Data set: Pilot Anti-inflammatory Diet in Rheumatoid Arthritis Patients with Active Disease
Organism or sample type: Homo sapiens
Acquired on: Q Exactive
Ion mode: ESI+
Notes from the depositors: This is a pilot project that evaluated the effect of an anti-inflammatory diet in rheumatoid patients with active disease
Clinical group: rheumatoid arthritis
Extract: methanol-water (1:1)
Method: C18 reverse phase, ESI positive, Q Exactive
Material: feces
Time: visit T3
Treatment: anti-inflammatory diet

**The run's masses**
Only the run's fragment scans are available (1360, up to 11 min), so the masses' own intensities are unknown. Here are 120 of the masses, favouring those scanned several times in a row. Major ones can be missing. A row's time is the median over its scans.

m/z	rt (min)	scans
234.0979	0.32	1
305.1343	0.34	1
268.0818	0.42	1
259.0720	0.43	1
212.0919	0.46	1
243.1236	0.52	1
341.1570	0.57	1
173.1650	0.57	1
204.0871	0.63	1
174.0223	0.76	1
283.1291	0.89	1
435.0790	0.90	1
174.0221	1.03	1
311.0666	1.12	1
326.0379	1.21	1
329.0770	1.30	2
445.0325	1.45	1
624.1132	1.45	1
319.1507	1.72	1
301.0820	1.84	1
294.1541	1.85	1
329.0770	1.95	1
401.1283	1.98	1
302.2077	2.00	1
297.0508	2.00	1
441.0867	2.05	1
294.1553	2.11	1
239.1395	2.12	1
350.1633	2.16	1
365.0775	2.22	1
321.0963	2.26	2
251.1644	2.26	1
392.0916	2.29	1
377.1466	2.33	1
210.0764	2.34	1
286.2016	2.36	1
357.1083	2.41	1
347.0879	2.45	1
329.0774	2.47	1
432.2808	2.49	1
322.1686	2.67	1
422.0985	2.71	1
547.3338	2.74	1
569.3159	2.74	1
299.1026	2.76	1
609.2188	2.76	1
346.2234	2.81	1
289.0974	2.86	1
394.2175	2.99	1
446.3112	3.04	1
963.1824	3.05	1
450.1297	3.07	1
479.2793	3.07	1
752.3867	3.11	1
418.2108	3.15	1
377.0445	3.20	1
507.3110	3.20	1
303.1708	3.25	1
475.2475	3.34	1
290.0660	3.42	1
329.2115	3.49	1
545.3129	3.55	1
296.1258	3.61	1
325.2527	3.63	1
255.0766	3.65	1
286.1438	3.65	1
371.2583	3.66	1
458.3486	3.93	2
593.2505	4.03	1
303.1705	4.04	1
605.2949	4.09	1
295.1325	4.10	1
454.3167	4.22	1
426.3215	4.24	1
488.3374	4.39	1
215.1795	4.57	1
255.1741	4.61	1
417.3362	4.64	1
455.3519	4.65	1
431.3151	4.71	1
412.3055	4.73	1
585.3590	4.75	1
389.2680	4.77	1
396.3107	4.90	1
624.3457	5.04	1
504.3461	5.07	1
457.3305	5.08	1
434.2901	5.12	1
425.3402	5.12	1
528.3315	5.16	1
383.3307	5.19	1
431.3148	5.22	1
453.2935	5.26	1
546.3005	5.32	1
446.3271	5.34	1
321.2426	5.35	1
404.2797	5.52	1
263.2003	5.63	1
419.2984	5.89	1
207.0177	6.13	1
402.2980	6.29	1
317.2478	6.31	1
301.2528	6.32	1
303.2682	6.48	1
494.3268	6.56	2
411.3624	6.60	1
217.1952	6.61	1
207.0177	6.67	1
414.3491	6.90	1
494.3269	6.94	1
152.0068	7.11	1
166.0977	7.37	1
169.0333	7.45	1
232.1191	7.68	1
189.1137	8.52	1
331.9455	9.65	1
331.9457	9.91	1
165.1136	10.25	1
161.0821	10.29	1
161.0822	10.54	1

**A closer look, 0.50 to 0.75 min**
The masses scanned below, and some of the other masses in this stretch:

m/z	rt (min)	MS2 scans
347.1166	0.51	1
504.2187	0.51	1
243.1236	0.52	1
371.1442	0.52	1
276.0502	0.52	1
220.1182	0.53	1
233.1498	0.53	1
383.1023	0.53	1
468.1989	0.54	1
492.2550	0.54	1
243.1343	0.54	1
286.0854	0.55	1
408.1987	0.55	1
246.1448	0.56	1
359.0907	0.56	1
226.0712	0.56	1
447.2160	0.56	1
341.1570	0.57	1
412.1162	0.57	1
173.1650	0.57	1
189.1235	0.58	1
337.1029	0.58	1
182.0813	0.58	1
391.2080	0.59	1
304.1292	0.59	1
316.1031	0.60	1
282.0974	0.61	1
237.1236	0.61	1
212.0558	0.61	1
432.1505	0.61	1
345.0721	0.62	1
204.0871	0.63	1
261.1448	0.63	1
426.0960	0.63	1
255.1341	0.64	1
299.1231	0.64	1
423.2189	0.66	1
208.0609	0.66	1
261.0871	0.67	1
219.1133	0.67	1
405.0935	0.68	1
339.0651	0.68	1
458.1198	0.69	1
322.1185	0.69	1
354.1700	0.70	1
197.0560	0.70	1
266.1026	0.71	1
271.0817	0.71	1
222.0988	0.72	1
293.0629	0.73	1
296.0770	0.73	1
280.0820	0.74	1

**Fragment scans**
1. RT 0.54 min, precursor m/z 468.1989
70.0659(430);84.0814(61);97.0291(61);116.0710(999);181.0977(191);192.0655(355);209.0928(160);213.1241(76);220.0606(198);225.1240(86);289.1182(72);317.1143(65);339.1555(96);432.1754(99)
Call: Tentative composition C21H30N3O9+. Likely class: Carboxylic acids and derivatives.
Peak assignments:
339.1555 C16H23N2O6+
317.1143 C16H17N2O5+
289.1182 C15H17N2O4+
225.1240 C11H17N2O3+
220.0606 C11H10NO4+
213.1241 C10H17N2O3+
209.0928 C10H13N2O3+
192.0655 C10H10NO3+
181.0977 C9H13N2O2+
116.0710 C5H10NO2+
97.0291 C5H5O2+
84.0814 C5H10N+
70.0659 C4H8N+

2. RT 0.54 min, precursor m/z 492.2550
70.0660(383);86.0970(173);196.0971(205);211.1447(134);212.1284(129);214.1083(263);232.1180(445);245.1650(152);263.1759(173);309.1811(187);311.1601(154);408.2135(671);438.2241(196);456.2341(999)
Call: Ranked ion formulas (unconfirmed): C21H38N3O10+, score 0.36. Mass differences fit 2 H2O to 456.2341, 3 H2O to 438.2241. Fragments with one fitting formula: 86.0970 C5H12N+. Possible markers: 86.0970 (leucine or isoleucine immonium).

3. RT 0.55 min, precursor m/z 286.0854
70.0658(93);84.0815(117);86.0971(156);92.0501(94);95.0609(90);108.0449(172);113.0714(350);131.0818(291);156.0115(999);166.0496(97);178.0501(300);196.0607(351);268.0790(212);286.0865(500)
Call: Tentative composition C11H16N3O4S+.
Peak assignments:
286.0865 C11H16N3O4S+ (precursor)
196.0607 C9H10NO4+ loss of C2H6N2S
178.0501 C9H8NO3+
166.0496 C8H8NO3+
156.0115 C6H6NO2S+
131.0818 C5H11N2O2+
113.0714 C5H9N2O+
108.0449 C6H6NO+
95.0609 C5H7N2+
92.0501 C6H6N+
86.0971 C5H12N+
84.0815 C5H10N+
70.0658 C4H8N+

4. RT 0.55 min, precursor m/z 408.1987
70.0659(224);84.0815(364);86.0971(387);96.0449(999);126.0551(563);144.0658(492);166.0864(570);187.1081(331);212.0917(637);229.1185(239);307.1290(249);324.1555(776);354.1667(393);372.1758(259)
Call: C16H30N3O9+; most likely C16H29N3O9 as [M+H]+. No structure assigned.
Peak assignments:
372.1758 C16H26N3O7+ loss of 2 H2O
354.1667 C16H24N3O6+ loss of 3 H2O
324.1555 C15H22N3O5+
307.1290 C15H19N2O5+
229.1185 C10H17N2O4+
212.0917 C10H14NO4+
187.1081 C8H15N2O3+
166.0864 C9H12NO2+
144.0658 C6H10NO3+
126.0551 C6H8NO2+
96.0449 C5H6NO+
86.0971 C5H12N+
84.0815 C5H10N+
70.0659 C4H8N+

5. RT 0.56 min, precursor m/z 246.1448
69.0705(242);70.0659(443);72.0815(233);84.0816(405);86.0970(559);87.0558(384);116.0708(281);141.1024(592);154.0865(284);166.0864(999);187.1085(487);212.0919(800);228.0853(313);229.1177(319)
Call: C10H20N3O4+; most likely C10H19N3O4 as [M+H]+. No structure assigned. Likely class: Carboxylic acids and derivatives.
Peak assignments:
187.1085 C8H15N2O3+ loss of C2H5NO
166.0864 C9H12NO2+
154.0865 C8H12NO2+ loss of C2H8N2O2
141.1024 C7H13N2O+
116.0708 C5H10NO2+
87.0558 C3H7N2O+
86.0970 C5H12N+
84.0816 C5H10N+
72.0815 C4H10N+
70.0659 C4H8N+
69.0705 C5H9+
Candidates for C10H19N3O4 [M+H]+, with the chance of each:
0.11 Asparaginyl-Isoleucine, CCC(C)C(NC(=O)C(N)CC(N)=O)C(=O)O
0.05 Asn-Leu, CC(C)CC(NC(=O)C(N)CC(N)=O)C(=O)O
0.84 other

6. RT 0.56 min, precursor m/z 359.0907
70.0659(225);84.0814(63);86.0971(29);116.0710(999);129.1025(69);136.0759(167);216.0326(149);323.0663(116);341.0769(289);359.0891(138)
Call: C14H19N2O7S+; most likely C14H18N2O7S as [M+H]+. No structure assigned. Likely class: Carboxylic acids and derivatives.
Peak assignments:
359.0891 C14H19N2O7S+ (precursor)
216.0326 C8H10NO4S+
136.0759 C8H10NO+
129.1025 C6H13N2O+
116.0710 C5H10NO2+
84.0814 C5H10N+
70.0659 C4H8N+
Candidates for C14H18N2O7S [M+H]+, with the chance of each:
0.21 NC(Cc1ccc(OS(=O)(=O)O)cc1)C(=O)N1CCCC1C(=O)O (in silico)
0.79 other

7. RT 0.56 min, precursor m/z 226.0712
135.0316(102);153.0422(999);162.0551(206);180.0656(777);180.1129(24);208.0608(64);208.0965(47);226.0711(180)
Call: C10H12NO5+; most likely C10H11NO5 as [M+H]+. No structure assigned. Likely class: Carboxylic acids and derivatives.
Peak assignments:
226.0711 C10H12NO5+ (precursor)
208.0608 C10H10NO4+ loss of H2O
180.0656 C9H10NO3+ loss of CH2O2
162.0551 C9H8NO2+ loss of CH2O2 + H2O
153.0422 C7H7NO3+•
135.0316 C7H5NO2+•

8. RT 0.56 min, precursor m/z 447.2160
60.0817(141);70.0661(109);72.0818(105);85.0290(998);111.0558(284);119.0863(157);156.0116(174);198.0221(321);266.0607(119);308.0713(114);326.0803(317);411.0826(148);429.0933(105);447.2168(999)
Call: Fragments with one fitting formula: 119.0863 C9H11+, 111.0558 C5H7N2O+, 85.0290 C4H5O2+. Possible markers: 85.0290 (the acylcarnitine marker).

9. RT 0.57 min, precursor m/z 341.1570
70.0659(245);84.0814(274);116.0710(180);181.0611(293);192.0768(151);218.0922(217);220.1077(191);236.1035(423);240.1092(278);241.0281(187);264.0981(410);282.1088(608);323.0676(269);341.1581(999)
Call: Fragments with one fitting formula: 116.0710 C5H10NO2+, 84.0814 C5H10N+, 70.0659 C4H8N+. Possible markers: 84.0814 (lysine or pipecolate immonium), 70.0659 (proline immonium).

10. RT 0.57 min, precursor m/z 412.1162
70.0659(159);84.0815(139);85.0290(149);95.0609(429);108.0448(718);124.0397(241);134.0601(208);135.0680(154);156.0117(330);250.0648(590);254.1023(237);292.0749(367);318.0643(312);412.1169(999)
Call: Likely O=S(=O)(Nc1ccccn1)c1ccc(NC2OC(CO)C(O)C(O)C2O)cc1 (C17H21N3O7S, [M+H]+). Likely class: Benzene and substituted derivatives.
Peak assignments:
412.1169 C17H22N3O7S+ (precursor)
318.0643 C12H16NO7S+ loss of C5H6N2
292.0749 C13H14N3O3S+
254.1023 C12H16NO5+
250.0648 C11H12N3O2S+
156.0117 C6H6NO2S+
135.0680 C8H9NO+•
134.0601 C8H8NO+
124.0397 C6H6NO2+
108.0448 C6H6NO+
95.0609 C5H7N2+
85.0290 C4H5O2+
84.0815 C5H10N+
70.0659 C4H8N+
Candidates for C17H21N3O7S [M+H]+, with the chance of each:
0.75 O=S(=O)(Nc1ccccn1)c1ccc(NC2OC(CO)C(O)C(O)C2O)cc1
0.25 other

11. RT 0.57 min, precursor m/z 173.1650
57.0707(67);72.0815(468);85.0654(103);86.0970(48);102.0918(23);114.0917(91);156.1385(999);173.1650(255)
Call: C9H21N2O+; most likely C9H20N2O as [M+H]+. No structure assigned. Likely class: Carboximidic acids and derivatives.
Peak assignments:
173.1650 C9H21N2O+ (precursor)
156.1385 C9H18NO+ loss of NH3
114.0917 C6H12NO+ loss of C3H9N
86.0970 C5H12N+ loss of C4H9NO
85.0654 C5H9O+ loss of C4H12N2
72.0815 C4H10N+
57.0707 C4H9+

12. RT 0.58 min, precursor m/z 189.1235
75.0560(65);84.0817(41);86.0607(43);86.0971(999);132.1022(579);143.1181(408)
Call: C8H17N2O3+; most likely C8H16N2O3 as [M+H]+. No structure assigned. Likely class: Carboxylic acids and derivatives.
Peak assignments:
143.1181 C7H15N2O+ loss of CH2O2
132.1022 C6H14NO2+ loss of C2H3NO
86.0971 C5H12N+
86.0607 C4H8NO+
84.0817 C5H10N+
75.0560 C2H7N2O+
Candidates for C8H16N2O3 [M+H]+, with the chance of each:
0.16 Gly-Ile, CCC(C)C(NC(=O)CN)C(=O)O
0.12 Gly-Leu, CC(C)CC(NC(=O)CN)C(=O)O
0.72 other

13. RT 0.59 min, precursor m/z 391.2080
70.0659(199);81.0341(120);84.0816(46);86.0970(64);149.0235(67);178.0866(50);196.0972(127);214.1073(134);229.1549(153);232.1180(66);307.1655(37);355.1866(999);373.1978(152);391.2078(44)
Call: C17H31N2O8+; most likely C17H30N2O8 as [M+H]+. No structure assigned. Likely class: Carboxylic acids and derivatives.
Peak assignments:
391.2078 C17H31N2O8+ (precursor)
373.1978 C17H29N2O7+ loss of H2O
355.1866 C17H27N2O6+ loss of 2 H2O
232.1180 C10H18NO5+
229.1549 C11H21N2O3+
214.1073 C10H16NO4+
196.0972 C10H14NO3+
178.0866 C10H12NO2+
149.0235 C8H5O3+
86.0970 C5H12N+
84.0816 C5H10N+
81.0341 C5H5O+
70.0659 C4H8N+
Candidates for C17H30N2O8 [M+H]+, with the chance of each:
0.06 CC(C)CC(NC(=O)C1CCCN1CC(=O)C(O)C(O)C(O)CO)C(=O)O (in silico)
0.05 CCC(C)C(NC(=O)C1CCCN1CC(=O)C(O)C(O)C(O)CO)C(=O)O (in silico)
0.89 other

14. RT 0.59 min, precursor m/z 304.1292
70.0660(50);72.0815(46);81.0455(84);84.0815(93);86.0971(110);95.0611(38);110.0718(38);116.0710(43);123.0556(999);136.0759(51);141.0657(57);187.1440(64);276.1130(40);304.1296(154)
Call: C15H18N3O4+; most likely C15H17N3O4 as [M+H]+. No structure assigned.
Peak assignments:
304.1296 C15H18N3O4+ (precursor)
141.0657 C6H9N2O2+
136.0759 C8H10NO+
123.0556 C6H7N2O+
116.0710 C5H10NO2+
86.0971 C5H12N+
84.0815 C5H10N+
81.0455 C4H5N2+
72.0815 C4H10N+
70.0660 C4H8N+

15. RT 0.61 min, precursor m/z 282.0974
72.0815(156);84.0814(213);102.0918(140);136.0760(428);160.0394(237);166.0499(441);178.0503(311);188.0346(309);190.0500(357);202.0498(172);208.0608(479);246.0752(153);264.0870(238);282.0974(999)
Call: Ion formula C13H16NO6+; adduct and structure open.
Peak assignments:
282.0974 C13H16NO6+ (precursor)
264.0870 C13H14NO5+ loss of H2O
208.0608 C10H10NO4+ loss of C3H6O2
202.0498 C11H8NO3+
190.0500 C10H8NO3+ loss of C3H8O3
188.0346 C10H6NO3+
178.0503 C9H8NO3+
166.0499 C8H8NO3+
160.0394 C9H6NO2+
136.0760 C8H10NO+
102.0918 C5H12NO+
84.0814 C5H10N+
72.0815 C4H10N+

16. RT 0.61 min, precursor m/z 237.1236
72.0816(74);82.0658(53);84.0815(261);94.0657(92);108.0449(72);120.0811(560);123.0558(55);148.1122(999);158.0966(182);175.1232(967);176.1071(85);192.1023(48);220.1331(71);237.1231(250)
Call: Ion formula C12H17N2O3+; adduct and structure open.
Peak assignments:
237.1231 C12H17N2O3+ (precursor)
192.1023 C11H14NO2+ loss of CH3NO
176.1071 C11H14NO+ loss of CH3NO2
175.1232 C11H15N2+ loss of CH2O3
158.0966 C11H12N+ loss of CH5NO3
148.1122 C10H14N+ loss of C2H3NO3
123.0558 C6H7N2O+
120.0811 C8H10N+
108.0449 C6H6NO+
94.0657 C6H8N+
84.0815 C5H10N+
82.0658 C5H8N+
72.0816 C4H10N+
Candidates for C12H18N2O4 [M+H-H2O]+, with the chance of each:
0.25 pyrraline, NC(CCCCn1c(C=O)ccc1CO)C(=O)O
0.75 other

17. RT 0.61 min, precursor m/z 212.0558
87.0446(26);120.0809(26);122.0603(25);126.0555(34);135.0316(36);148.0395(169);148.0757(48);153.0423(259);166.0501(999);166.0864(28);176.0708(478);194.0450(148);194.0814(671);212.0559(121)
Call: C9H10NO5+; most likely C9H9NO5 as [M+H]+. No structure assigned.
Peak assignments:
212.0559 C9H10NO5+ (precursor)
194.0450 C9H8NO4+ loss of H2O
166.0501 C8H8NO3+ loss of CH2O2
153.0423 C7H7NO3+•
148.0395 C8H6NO2+ loss of CH2O2 + H2O

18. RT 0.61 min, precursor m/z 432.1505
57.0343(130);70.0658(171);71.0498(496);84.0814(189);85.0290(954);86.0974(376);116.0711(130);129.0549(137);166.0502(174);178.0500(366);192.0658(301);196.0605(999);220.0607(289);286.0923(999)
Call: Tentative composition C18H26NO11+.
Peak assignments:
286.0923 C12H16NO7+
220.0607 C11H10NO4+
196.0605 C9H10NO4+
192.0658 C10H10NO3+
178.0500 C9H8NO3+
166.0502 C8H8NO3+
129.0549 C6H9O3+
116.0711 C5H10NO2+
86.0974 C5H12N+
85.0290 C4H5O2+
84.0814 C5H10N+
71.0498 C4H7O+
70.0658 C4H8N+
57.0343 C3H5O+

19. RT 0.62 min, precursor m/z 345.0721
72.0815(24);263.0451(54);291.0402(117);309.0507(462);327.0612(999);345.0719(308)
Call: Tentative composition C16H13N2O7+.
Peak assignments:
345.0719 C16H13N2O7+ (precursor)
327.0612 C16H11N2O6+ loss of H2O
309.0507 C16H9N2O5+ loss of 2 H2O

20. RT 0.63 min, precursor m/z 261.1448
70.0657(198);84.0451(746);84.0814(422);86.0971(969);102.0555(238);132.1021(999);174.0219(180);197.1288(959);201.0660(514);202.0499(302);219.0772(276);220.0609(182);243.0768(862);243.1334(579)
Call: C11H21N2O5+; most likely C11H20N2O5 as [M+H]+. No structure assigned. Likely class: Carboxylic acids and derivatives.
Peak assignments:
197.1288 C10H17N2O2+ loss of CH2O2 + H2O
132.1021 C6H14NO2+
102.0555 C4H8NO2+
86.0971 C5H12N+
84.0814 C5H10N+
84.0451 C4H6NO+
70.0657 C4H8N+
Candidates for C11H20N2O5 [M+H]+, with the chance of each:
0.18 Glu-Leu, CC(C)CC(NC(=O)C(N)CCC(=O)O)C(=O)O
0.10 glutamylisoleucine, CCC(C)C(NC(=O)C(N)CCC(=O)O)C(=O)O
0.72 other

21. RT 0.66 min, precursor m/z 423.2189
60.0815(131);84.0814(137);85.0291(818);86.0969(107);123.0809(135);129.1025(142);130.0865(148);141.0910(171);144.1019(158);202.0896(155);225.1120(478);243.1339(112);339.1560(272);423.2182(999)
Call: Fragments with one fitting formula: 144.1019 C7H14NO2+, 141.0910 C8H13O2+, 130.0865 C6H12NO2+, 129.1025 C6H13N2O+, 123.0809 C8H11O+, 86.0969 C5H12N+, 85.0291 C4H5O2+, 84.0814 C5H10N+, 60.0815 C3H10N+. Possible markers: 85.0291 (the acylcarnitine marker), 84.0814 (lysine or pipecolate immonium).

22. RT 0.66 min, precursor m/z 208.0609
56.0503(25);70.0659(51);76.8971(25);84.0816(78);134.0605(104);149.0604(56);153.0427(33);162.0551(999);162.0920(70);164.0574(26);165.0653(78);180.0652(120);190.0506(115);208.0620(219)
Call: Ion formula C10H10NO4+; adduct and structure open.
Peak assignments:
208.0620 C10H10NO4+ (precursor)
190.0506 C10H8NO3+ loss of H2O
180.0652 C9H10NO3+ loss of CO
162.0551 C9H8NO2+ loss of CH2O2
149.0604 C9H9O2+ loss of CHNO2
134.0605 C8H8NO+ loss of C2H2O3

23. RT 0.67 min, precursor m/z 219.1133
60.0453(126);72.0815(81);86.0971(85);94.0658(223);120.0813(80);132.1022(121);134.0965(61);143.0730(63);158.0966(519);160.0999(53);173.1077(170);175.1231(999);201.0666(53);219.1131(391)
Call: Ion formula C12H15N2O2+; adduct and structure open.
Peak assignments:
219.1131 C12H15N2O2+ (precursor)
175.1231 C11H15N2+ loss of CO2
173.1077 C11H13N2+ loss of CH2O2
158.0966 C11H12N+ loss of CH3NO2
134.0965 C9H12N+ loss of C3H3NO2
120.0813 C8H10N+ loss of C4H5NO2
94.0658 C6H8N+
72.0815 C4H10N+
60.0453 C2H6NO+

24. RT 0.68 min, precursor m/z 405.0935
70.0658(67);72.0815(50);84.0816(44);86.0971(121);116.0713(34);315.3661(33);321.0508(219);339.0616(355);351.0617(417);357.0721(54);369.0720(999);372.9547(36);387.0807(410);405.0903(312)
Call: Mass differences fit 2 H2O to 369.0720, 3 H2O to 351.0617. Fragments with one fitting formula: 86.0971 C5H12N+, 72.0815 C4H10N+, 70.0658 C4H8N+.

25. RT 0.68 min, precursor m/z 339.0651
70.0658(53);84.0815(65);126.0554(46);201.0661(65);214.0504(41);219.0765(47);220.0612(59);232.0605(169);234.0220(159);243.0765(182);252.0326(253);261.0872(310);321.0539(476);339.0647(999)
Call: Tentative composition C14H15N2O6S+.
Peak assignments:
339.0647 C14H15N2O6S+ (precursor)
321.0539 C14H13N2O5S+ loss of H2O
261.0872 C13H13N2O4+ loss of CH2O2S
252.0326 C11H10NO4S+ loss of C3H5NO2
243.0765 C13H11N2O3+ loss of CH4O3S
234.0220 C11H8NO3S+
232.0605 C12H10NO4+
220.0612 C11H10NO4+
219.0765 C11H11N2O3+
214.0504 C12H8NO3+
201.0661 C11H9N2O2+
126.0554 C6H8NO2+
84.0815 C5H10N+
70.0658 C4H8N+

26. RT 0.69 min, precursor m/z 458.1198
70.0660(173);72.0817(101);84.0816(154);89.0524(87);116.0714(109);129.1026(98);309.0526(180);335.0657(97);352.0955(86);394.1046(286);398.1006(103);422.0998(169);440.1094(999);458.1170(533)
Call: Ranked ion formulas (unconfirmed): C21H20N3O9+, score 0.85. Top candidate: [M+H]+ of C21H19N3O9. If C21H20N3O9+: fragment formulas: 440.1094 C21H18N3O8+, 422.0998 C21H16N3O7+, 394.1046 C20H16N3O6+, 335.0657 C18H11N2O5+, 309.0526 C16H9N2O5+, 116.0714 C5H10NO2+, 84.0816 C5H10N+, 72.0817 C4H10N+, 70.0660 C4H8N+. Mass differences fit H2O to 440.1094, 2 H2O to 422.0998, C2H4O2 to 398.1006, CH2O2 + H2O to 394.1046.

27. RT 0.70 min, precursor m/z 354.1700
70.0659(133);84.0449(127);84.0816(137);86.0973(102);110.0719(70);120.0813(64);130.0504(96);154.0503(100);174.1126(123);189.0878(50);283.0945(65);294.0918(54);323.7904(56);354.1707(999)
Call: Tentative composition C21H24NO4+.
Peak assignments:
354.1707 C21H24NO4+ (precursor)
174.1126 C8H16NO3+
154.0503 C7H8NO3+
130.0504 C5H8NO3+
120.0813 C8H10N+
86.0973 C5H12N+
84.0816 C5H10N+
84.0449 C4H6NO+
70.0659 C4H8N+

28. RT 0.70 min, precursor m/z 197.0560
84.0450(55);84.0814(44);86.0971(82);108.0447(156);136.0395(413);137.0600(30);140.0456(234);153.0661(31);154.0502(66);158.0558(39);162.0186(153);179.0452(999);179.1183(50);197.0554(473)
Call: [M+H]+ of C8H8N2O4; best candidate, uncertain: 5-(carbamoylamino)-2-hydroxybenzoic acid, NC(=O)Nc1ccc(O)c(C(=O)O)c1.
Peak assignments:
197.0554 C8H9N2O4+ (precursor)
179.0452 C8H7N2O3+ loss of H2O
154.0502 C7H8NO3+ loss of HNCO
136.0395 C7H6NO2+ loss of CH3NO2
108.0447 C6H6NO+ loss of C2H3NO3
84.0450 C4H6NO+
Candidates for C8H8N2O4 [M+H]+, with the chance of each:
0.52 5-(carbamoylamino)-2-hydroxybenzoic acid, NC(=O)Nc1ccc(O)c(C(=O)O)c1
0.05 3-(6-methyl-2,4-dioxo-1H-pyrimidin-5-yl)prop-2-enoic acid, Cc1[nH]c(=O)[nH]c(=O)c1C=CC(=O)O
0.43 other

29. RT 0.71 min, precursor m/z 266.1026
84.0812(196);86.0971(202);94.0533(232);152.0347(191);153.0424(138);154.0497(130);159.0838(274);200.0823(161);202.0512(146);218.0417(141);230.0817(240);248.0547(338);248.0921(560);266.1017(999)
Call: Tentative composition C13H16NO5+.
Peak assignments:
266.1017 C13H16NO5+ (precursor)
248.0921 C13H14NO4+ loss of H2O
230.0817 C13H12NO3+ loss of 2 H2O
202.0512 C11H8NO3+
154.0497 C7H8NO3+
153.0424 C7H7NO3+•
152.0347 C7H6NO3+
86.0971 C5H12N+
84.0812 C5H10N+

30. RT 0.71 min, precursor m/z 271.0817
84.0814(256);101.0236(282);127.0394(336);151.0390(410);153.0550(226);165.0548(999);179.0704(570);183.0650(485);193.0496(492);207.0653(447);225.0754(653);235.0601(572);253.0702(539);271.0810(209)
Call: Best formula C12H14O7 as [M+H]+; not identified further.
Peak assignments:
271.0810 C12H15O7+ (precursor)
253.0702 C12H13O6+ loss of H2O
235.0601 C12H11O5+ loss of 2 H2O
225.0754 C11H13O5+ loss of CH2O2
207.0653 C11H11O4+ loss of CH2O2 + H2O
193.0496 C10H9O4+ loss of C2H6O3
183.0650 C9H11O4+ loss of C3H4O3
179.0704 C10H11O3+ loss of C2H4O4
165.0548 C9H9O3+
153.0550 C8H9O3+
151.0390 C8H7O3+
127.0394 C6H7O3+
101.0236 C4H5O3+

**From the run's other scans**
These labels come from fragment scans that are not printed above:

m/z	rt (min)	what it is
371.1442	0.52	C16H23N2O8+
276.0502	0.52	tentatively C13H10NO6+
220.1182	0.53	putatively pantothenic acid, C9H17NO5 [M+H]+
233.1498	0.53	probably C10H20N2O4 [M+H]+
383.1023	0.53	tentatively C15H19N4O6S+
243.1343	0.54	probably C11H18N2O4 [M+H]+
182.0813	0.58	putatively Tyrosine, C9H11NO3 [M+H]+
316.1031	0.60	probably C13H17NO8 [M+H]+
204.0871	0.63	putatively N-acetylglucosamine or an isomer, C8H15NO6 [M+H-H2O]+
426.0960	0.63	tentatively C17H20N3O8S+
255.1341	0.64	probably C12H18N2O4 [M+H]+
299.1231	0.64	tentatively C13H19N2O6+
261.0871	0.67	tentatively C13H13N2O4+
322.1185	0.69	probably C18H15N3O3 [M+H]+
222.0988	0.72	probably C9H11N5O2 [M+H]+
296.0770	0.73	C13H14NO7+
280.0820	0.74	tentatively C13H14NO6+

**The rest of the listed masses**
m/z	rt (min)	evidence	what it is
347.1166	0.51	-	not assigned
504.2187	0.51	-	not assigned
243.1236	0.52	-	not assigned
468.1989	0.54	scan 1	tentatively C21H30N3O9+
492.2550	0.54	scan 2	not assigned
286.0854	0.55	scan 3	tentatively C11H16N3O4S+
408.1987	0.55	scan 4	probably C16H29N3O9 [M+H]+
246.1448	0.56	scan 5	probably C10H19N3O4 [M+H]+
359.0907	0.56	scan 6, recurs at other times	probably C14H18N2O7S [M+H]+ (perhaps background, or a peak's tail)
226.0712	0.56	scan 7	probably C10H11NO5 [M+H]+
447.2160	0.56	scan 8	not assigned
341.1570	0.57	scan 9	not assigned
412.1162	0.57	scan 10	likely O=S(=O)(Nc1ccccn1)c1ccc(NC2OC(CO)C(O)C(O)C2O)cc1, C17H21N3O7S [M+H]+
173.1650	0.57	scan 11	probably C9H20N2O [M+H]+
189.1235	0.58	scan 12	probably C8H16N2O3 [M+H]+
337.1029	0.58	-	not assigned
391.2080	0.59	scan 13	probably C17H30N2O8 [M+H]+
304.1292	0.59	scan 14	probably C15H17N3O4 [M+H]+
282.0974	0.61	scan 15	C13H16NO6+
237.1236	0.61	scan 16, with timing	probably [M+H-H2O]+ of the molecule that gives 255.1341 (C12H18N2O4)
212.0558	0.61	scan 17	probably C9H9NO5 [M+H]+
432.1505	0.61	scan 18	tentatively C18H26NO11+
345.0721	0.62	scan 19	tentatively C16H13N2O7+
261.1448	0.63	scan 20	probably C11H20N2O5 [M+H]+
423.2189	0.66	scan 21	not assigned
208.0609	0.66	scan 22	C10H10NO4+
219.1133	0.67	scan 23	C12H15N2O2+
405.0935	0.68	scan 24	not assigned
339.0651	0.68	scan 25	tentatively C14H15N2O6S+
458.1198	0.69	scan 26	not assigned
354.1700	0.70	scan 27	tentatively C21H24NO4+
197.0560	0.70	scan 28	tentatively 5-(carbamoylamino)-2-hydroxybenzoic acid, C8H8N2O4 [M+H]+
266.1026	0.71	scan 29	tentatively C13H16NO5+
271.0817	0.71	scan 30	probably C12H14O7 [M+H]+
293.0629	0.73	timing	probably [M+Na]+ of the molecule that gives 271.0817 (C12H14O7)

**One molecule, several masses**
- At 0.64 min, 2 masses probably come from one molecule, C12H18N2O4: 255.1341 [M+H]+ and 237.1236 [M+H-H2O]+.
- At 0.71 min, 2 masses probably come from one molecule, C12H14O7: 271.0817 [M+H]+ and 293.0629 [M+Na]+.